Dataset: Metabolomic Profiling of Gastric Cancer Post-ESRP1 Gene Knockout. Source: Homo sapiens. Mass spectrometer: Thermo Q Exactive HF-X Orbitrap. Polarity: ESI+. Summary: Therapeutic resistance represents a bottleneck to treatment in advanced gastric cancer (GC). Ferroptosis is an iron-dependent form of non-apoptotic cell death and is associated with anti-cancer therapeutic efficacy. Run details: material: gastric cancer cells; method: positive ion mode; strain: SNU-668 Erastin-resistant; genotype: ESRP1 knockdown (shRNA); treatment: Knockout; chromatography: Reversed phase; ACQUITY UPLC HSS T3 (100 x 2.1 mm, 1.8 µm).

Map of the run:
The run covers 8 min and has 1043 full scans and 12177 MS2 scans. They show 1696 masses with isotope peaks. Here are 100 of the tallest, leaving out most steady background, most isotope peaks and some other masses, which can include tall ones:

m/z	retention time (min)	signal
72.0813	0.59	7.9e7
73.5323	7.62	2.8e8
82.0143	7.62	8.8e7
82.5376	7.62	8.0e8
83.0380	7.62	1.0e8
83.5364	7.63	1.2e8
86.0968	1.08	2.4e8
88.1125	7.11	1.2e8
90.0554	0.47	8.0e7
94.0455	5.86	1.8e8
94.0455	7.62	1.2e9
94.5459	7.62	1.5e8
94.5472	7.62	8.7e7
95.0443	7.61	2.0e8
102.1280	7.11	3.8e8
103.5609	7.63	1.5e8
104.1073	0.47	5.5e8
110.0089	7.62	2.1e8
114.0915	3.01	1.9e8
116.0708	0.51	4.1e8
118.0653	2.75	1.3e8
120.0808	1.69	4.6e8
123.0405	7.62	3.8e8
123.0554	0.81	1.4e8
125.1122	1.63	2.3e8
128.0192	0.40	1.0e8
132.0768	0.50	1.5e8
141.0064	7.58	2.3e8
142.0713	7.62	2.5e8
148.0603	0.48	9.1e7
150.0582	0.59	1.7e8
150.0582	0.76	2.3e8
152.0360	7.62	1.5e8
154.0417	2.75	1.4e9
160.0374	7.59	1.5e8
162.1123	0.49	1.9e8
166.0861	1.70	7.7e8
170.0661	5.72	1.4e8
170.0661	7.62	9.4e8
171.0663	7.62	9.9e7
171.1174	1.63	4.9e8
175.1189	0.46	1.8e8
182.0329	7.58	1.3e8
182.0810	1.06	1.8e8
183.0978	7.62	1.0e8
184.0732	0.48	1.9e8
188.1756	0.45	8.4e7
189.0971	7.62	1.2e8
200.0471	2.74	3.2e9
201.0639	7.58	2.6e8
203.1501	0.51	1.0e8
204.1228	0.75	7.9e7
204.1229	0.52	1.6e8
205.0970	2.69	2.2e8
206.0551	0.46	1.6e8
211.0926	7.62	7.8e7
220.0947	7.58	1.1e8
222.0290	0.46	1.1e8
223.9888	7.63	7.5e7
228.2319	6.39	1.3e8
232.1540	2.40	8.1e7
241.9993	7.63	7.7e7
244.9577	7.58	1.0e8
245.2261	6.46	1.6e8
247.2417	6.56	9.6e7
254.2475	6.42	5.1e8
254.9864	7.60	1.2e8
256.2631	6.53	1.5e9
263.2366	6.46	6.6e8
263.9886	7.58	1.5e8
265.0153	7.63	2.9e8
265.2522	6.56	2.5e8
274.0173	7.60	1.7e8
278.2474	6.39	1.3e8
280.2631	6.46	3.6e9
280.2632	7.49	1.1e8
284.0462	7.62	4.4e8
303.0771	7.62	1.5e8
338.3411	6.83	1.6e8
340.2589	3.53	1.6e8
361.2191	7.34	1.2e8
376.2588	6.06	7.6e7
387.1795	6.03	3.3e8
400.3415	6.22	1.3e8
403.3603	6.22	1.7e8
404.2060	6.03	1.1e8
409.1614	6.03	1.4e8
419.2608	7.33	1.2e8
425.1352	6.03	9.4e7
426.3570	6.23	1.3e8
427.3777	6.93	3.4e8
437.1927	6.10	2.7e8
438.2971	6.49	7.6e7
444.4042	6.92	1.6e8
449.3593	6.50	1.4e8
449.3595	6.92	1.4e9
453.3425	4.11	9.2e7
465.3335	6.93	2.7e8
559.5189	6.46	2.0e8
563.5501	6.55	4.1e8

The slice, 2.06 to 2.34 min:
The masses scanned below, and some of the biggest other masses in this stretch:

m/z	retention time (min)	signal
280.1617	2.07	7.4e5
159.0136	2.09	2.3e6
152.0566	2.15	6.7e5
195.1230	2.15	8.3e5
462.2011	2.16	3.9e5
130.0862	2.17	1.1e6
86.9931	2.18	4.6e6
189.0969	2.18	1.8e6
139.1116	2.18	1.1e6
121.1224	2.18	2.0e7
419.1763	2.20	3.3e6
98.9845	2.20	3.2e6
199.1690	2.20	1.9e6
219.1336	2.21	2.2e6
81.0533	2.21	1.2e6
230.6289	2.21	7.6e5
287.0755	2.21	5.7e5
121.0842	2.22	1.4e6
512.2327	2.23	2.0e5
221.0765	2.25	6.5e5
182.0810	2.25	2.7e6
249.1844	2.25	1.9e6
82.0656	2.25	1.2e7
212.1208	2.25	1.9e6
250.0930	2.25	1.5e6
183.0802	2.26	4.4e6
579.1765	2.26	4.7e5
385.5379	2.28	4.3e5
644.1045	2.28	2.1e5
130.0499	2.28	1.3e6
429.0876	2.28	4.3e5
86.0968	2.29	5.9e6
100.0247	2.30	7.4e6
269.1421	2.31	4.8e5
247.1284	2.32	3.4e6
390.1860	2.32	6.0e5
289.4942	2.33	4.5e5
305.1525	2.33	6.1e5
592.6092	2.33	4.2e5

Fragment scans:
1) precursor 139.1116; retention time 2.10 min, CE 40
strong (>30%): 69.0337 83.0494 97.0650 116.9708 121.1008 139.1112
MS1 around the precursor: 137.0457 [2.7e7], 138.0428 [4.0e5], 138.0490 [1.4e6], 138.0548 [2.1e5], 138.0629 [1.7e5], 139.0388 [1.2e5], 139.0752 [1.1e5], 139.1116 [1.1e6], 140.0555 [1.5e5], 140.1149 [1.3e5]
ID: Composition C9H15O+; not identified further. Class: Organooxygen compounds.
Peak formulas, by exact mass: 69.0337: C4H5O+; 83.0494: C5H7O+; 97.0650: C6H9O+; 121.1008: C9H13+; 139.1112: precursor

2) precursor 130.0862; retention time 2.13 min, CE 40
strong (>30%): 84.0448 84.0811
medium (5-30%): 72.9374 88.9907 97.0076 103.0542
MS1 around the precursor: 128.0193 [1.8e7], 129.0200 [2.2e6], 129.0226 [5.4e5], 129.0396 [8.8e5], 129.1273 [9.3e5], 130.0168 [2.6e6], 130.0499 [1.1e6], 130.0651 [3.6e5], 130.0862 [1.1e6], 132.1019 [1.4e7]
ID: Composition C6H12NO2+; not identified further.
Peak formulas, by exact mass: 84.0448: C4H6NO+; 84.0811: C5H10N+

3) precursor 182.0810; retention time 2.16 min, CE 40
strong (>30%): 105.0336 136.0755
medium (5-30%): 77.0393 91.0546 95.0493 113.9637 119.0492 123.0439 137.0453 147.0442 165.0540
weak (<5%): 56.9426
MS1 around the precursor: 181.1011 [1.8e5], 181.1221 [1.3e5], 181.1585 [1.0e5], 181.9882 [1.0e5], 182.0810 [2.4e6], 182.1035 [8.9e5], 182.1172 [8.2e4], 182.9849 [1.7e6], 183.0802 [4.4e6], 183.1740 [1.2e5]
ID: C9H12NO3+; most likely C9H11NO3 as [M+H]+. No structure assigned.
Peak formulas, by exact mass: 77.0393: C6H5+; 91.0546: C7H7+; 95.0493: C6H7O+; 105.0336: C7H5O+; 119.0492: C8H7O+; 123.0439: C7H7O2+; 136.0755: C8H10NO+; 147.0442: C9H7O2+; 165.0540: C9H9O3+

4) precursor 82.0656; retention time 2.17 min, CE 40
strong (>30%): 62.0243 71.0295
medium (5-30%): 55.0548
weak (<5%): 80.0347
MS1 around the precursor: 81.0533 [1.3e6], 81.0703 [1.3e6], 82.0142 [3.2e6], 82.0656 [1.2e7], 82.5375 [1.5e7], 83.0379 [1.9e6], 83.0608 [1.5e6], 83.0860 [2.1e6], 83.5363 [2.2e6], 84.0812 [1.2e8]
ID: Fragments with one fitting formula: 55.0548 C4H7+. No confident formula. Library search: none. The spectrum may be mixed.

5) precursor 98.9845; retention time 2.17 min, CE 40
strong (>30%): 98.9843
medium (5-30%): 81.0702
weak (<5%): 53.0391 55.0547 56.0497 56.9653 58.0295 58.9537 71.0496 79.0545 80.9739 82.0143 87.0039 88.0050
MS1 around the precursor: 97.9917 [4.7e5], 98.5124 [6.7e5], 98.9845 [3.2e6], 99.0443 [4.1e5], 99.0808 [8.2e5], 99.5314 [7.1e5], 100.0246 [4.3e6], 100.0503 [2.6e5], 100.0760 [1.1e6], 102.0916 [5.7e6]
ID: Precursor loses H2O to 80.9739. No confident formula. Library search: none.

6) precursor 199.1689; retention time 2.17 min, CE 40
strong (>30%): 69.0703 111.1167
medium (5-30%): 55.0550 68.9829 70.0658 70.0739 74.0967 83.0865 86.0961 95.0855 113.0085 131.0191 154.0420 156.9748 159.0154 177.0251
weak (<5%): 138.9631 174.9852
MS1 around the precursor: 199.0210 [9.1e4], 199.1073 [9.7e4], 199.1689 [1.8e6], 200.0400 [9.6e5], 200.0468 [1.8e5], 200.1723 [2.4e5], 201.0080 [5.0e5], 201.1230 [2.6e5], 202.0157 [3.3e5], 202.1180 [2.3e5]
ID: C12H23O2+; most likely C12H22O2 as [M+H]+. No structure assigned.
Peak formulas, by exact mass: 55.0550: C4H7+; 69.0703: C5H9+; 83.0865: C6H11+; 95.0855: C7H11+; 111.1167: C8H15+

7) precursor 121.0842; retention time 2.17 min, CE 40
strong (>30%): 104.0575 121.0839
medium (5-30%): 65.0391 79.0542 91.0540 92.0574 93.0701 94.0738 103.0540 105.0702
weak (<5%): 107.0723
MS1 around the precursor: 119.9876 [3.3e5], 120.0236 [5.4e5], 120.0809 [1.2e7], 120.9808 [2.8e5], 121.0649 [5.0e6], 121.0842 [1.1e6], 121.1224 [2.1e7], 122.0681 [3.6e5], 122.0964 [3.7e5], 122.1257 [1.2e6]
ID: Composition C8H10N+; not identified further. The selected precursor is its M+1 isotope peak. The spectrum may be mixed.

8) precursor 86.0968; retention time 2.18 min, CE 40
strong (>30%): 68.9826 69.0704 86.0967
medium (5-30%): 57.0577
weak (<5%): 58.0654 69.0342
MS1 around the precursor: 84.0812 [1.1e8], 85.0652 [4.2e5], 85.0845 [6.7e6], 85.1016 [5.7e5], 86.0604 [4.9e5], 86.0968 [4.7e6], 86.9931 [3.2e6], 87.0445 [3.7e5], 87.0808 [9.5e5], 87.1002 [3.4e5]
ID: C5H12N+; most likely C5H11N as [M+H]+. No structure assigned.
Peak formulas, by exact mass: 58.0654: C3H8N+; 69.0704: C5H9+; 86.0967: precursor
Chance of each structure for C5H11N [M+H]+: Piperidine, C1CCNCC1 (45%); Cyclopentylamine, NC1CCCC1 (12%); pent-1-en-2-amine, C=C(N)CCC (6%); pentan-2-imine, CCCC(C)=N (5%); 2-methylbutan-1-imine, CCC(C)C=N (4%); not listed (28%)

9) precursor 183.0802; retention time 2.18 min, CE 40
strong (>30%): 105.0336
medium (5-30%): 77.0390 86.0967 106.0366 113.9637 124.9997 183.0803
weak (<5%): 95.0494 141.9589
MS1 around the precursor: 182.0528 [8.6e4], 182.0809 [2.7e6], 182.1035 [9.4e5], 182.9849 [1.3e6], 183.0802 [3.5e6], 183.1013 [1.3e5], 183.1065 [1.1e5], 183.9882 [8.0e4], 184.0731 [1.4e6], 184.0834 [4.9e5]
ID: Precursor loses C6H6 to 105.0336. Fragments with one fitting formula: 86.0967 C5H12N+, 77.0390 C6H5+. No confident formula. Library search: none.

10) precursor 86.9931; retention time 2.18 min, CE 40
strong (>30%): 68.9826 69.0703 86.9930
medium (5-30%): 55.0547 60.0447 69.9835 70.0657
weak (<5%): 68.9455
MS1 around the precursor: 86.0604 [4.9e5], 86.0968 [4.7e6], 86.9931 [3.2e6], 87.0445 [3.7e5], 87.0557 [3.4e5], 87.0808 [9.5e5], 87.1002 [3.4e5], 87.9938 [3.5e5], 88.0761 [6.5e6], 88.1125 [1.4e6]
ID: Precursor loses H2O to 68.9826. No confident formula. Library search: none.

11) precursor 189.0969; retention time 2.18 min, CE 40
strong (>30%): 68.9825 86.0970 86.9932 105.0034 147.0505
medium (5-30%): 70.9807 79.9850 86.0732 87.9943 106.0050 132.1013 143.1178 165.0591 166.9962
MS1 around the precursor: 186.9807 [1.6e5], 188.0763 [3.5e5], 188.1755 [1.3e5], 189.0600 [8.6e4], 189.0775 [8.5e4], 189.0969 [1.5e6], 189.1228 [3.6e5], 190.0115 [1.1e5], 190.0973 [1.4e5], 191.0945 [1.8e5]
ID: Precursor loses C3H6 to 147.0505. No confident formula. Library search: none.

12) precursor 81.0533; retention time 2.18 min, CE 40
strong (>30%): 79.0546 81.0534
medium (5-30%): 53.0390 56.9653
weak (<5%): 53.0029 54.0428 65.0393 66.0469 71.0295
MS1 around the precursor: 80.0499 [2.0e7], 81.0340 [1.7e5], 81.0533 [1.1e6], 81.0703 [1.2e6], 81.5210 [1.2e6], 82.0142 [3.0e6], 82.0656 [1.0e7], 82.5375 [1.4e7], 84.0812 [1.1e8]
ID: No confident formula. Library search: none. The spectrum may be mixed.

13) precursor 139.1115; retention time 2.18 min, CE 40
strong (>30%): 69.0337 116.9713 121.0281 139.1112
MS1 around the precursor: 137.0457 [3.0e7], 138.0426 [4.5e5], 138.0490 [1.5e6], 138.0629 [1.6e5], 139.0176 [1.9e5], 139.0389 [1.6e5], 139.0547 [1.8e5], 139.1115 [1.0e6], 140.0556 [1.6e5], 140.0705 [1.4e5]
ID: Ion formula probably C9H15O+.
Peak formulas, by exact mass: 69.0337: C4H5O+; 139.1112: precursor
Chance of each structure for C9H14O [M+H]+: 2-pentylfuran, CCCCCc1ccco1 (11%); not listed (89%)

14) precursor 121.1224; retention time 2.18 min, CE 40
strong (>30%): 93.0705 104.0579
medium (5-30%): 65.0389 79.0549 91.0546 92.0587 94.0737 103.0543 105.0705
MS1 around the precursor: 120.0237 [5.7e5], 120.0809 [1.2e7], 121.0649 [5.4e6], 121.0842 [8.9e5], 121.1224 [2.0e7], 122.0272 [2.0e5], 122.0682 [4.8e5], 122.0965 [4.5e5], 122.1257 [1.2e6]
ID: No confident formula. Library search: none.

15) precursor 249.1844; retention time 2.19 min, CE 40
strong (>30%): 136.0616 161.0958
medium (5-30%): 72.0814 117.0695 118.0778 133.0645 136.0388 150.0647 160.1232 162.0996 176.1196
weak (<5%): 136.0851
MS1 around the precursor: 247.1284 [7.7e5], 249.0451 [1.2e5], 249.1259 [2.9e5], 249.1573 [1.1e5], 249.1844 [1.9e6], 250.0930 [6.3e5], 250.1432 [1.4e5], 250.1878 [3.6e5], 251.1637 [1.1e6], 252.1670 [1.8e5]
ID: C16H25O2+; most likely C16H24O2 as [M+H]+. No structure assigned. A better scan would help confirm this.
Peak formulas, by exact mass: 117.0695: C9H9+; 118.0778: C9H10+•; 133.0645: C9H9O+; 161.0958: C11H13O+; 176.1196: C12H16O+•

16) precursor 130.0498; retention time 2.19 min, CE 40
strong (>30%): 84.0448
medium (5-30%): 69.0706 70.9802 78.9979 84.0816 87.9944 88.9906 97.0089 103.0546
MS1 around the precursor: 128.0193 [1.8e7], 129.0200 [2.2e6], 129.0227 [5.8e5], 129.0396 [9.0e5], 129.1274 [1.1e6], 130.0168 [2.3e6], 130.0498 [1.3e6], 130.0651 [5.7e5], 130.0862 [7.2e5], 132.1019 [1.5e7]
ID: Tentatively Pyroglutamic acid, O=C1CCC(C(=O)O)N1 (C5H7NO3, [M+H]+). Class: Carboxylic acids and derivatives. The spectrum may be mixed.
Peak formulas, by exact mass: 84.0448: C4H6NO+
Chance of each structure: Pyroglutamic acid, O=C1CCC(C(=O)O)N1 as [M+H]+ (67%); glutamic acid, NC(CCC(=O)O)C(=O)O as [M+H-H2O]+ (9%); not listed (24%)

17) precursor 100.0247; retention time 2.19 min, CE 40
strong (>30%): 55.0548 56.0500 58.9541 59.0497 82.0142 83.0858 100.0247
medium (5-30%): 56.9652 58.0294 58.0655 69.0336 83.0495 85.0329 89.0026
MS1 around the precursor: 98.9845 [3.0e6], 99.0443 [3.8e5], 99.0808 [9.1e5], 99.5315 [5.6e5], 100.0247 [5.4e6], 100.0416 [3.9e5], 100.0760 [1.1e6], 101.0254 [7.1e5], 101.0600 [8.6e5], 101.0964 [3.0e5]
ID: Precursor loses H2O to 82.0142. No confident formula. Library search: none.

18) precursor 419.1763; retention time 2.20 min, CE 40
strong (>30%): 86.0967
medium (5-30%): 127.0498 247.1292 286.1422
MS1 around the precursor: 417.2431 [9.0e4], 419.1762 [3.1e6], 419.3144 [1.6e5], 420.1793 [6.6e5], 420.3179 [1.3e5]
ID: C16H27N4O9+; most likely C16H26N4O9 as [M+H]+. No structure assigned. Class: Polypeptides.
Peak formulas, by exact mass: 86.0967: C5H12N+; 127.0498: C5H7N2O2+; 247.1292: C10H19N2O5+
Chance of each structure for C16H26N4O9 [M+H]+: CC(C)CC(NC(=O)C(CC(=O)O)NC(=O)CN)C(=O)NC(CC(=O)O)C(=O)O (in silico) (7%); CC(C)CC(NC(=O)CNC(=O)C(N)CC(=O)O)C(=O)NC(CC(=O)O)C(=O)O (in silico) (4%); CCC(C)C(NC(=O)C(CC(=O)O)NC(=O)CN)C(=O)NC(CC(=O)O)C(=O)O (in silico) (3%); not listed (86%)

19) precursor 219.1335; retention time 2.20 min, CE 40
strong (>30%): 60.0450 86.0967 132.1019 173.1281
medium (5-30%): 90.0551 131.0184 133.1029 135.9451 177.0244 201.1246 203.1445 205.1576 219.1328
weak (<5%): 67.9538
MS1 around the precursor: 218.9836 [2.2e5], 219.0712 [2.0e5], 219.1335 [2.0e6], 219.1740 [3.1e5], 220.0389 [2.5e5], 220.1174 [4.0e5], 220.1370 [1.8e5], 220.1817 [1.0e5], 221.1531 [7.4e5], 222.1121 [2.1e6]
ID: [M+H]+, C9H18N2O4, CC(C)CC(NC(=O)C(N)CO)C(=O)O, Serylleucine [level 2] Stereochemistry is not determined. (Organic acids and derivatives > Carboxylic acids and derivatives).
Peak formulas, by exact mass: 60.0450: C2H6NO+; 86.0967: C5H12N+; 90.0551: C3H8NO2+; 132.1019: C6H14NO2+; 173.1281: C8H17N2O2+; 201.1246: C9H17N2O3+; 219.1328: precursor

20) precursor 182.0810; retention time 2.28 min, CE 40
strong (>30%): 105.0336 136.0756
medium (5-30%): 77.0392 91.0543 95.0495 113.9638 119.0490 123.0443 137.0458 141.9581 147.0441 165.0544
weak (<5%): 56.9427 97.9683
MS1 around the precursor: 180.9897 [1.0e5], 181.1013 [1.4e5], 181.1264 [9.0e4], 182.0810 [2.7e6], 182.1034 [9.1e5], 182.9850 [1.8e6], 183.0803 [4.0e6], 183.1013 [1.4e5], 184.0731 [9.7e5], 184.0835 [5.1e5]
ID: C9H12NO3+; most likely C9H11NO3 as [M+H]+. No structure assigned.
Peak formulas, by exact mass: 77.0392: C6H5+; 91.0543: C7H7+; 95.0495: C6H7O+; 105.0336: C7H5O+; 119.0490: C8H7O+; 123.0443: C7H7O2+; 136.0756: C8H10NO+; 147.0441: C9H7O2+; 165.0544: C9H9O3+

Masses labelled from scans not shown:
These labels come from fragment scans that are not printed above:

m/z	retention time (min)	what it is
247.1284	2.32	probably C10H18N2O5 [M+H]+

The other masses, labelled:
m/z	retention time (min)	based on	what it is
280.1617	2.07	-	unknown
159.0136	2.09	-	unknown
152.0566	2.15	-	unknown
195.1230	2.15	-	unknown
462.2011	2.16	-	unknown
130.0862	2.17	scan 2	C6H12NO2+
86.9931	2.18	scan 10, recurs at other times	unknown (perhaps background, or a peak's tail)
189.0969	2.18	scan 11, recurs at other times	unknown (perhaps background, or a peak's tail)
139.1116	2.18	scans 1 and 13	C9H15O+
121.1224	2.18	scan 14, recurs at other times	unknown (perhaps background, or a peak's tail)
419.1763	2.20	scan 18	probably C16H26N4O9 [M+H]+
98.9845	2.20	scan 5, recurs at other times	unknown (perhaps background, or a peak's tail)
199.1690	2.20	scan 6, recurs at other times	probably C12H22O2 [M+H]+ (perhaps background, or a peak's tail)
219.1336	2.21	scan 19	putatively Serylleucine or an isomer, C9H18N2O4 [M+H]+
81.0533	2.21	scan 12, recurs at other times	unknown (perhaps background, or a peak's tail)
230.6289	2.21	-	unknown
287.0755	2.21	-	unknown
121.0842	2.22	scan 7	perhaps an isotope peak of C8H10N+
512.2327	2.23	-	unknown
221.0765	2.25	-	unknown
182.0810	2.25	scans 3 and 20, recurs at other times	probably C9H11NO3 [M+H]+ (perhaps background, or a peak's tail)
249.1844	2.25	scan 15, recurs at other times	probably C16H24O2 [M+H]+ (perhaps background, or a peak's tail)
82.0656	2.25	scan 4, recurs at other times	unknown (perhaps background, or a peak's tail)
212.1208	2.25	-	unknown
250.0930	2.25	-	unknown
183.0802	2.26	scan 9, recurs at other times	unknown (perhaps background, or a peak's tail)
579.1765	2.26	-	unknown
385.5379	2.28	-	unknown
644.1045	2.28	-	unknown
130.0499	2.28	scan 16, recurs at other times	tentatively Pyroglutamic acid, C5H7NO3 [M+H]+ (the spectrum may be mixed) (perhaps background, or a peak's tail)
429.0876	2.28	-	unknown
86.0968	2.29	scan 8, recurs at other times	probably C5H11N [M+H]+ (perhaps background, or a peak's tail)
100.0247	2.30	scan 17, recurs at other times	unknown (perhaps background, or a peak's tail)
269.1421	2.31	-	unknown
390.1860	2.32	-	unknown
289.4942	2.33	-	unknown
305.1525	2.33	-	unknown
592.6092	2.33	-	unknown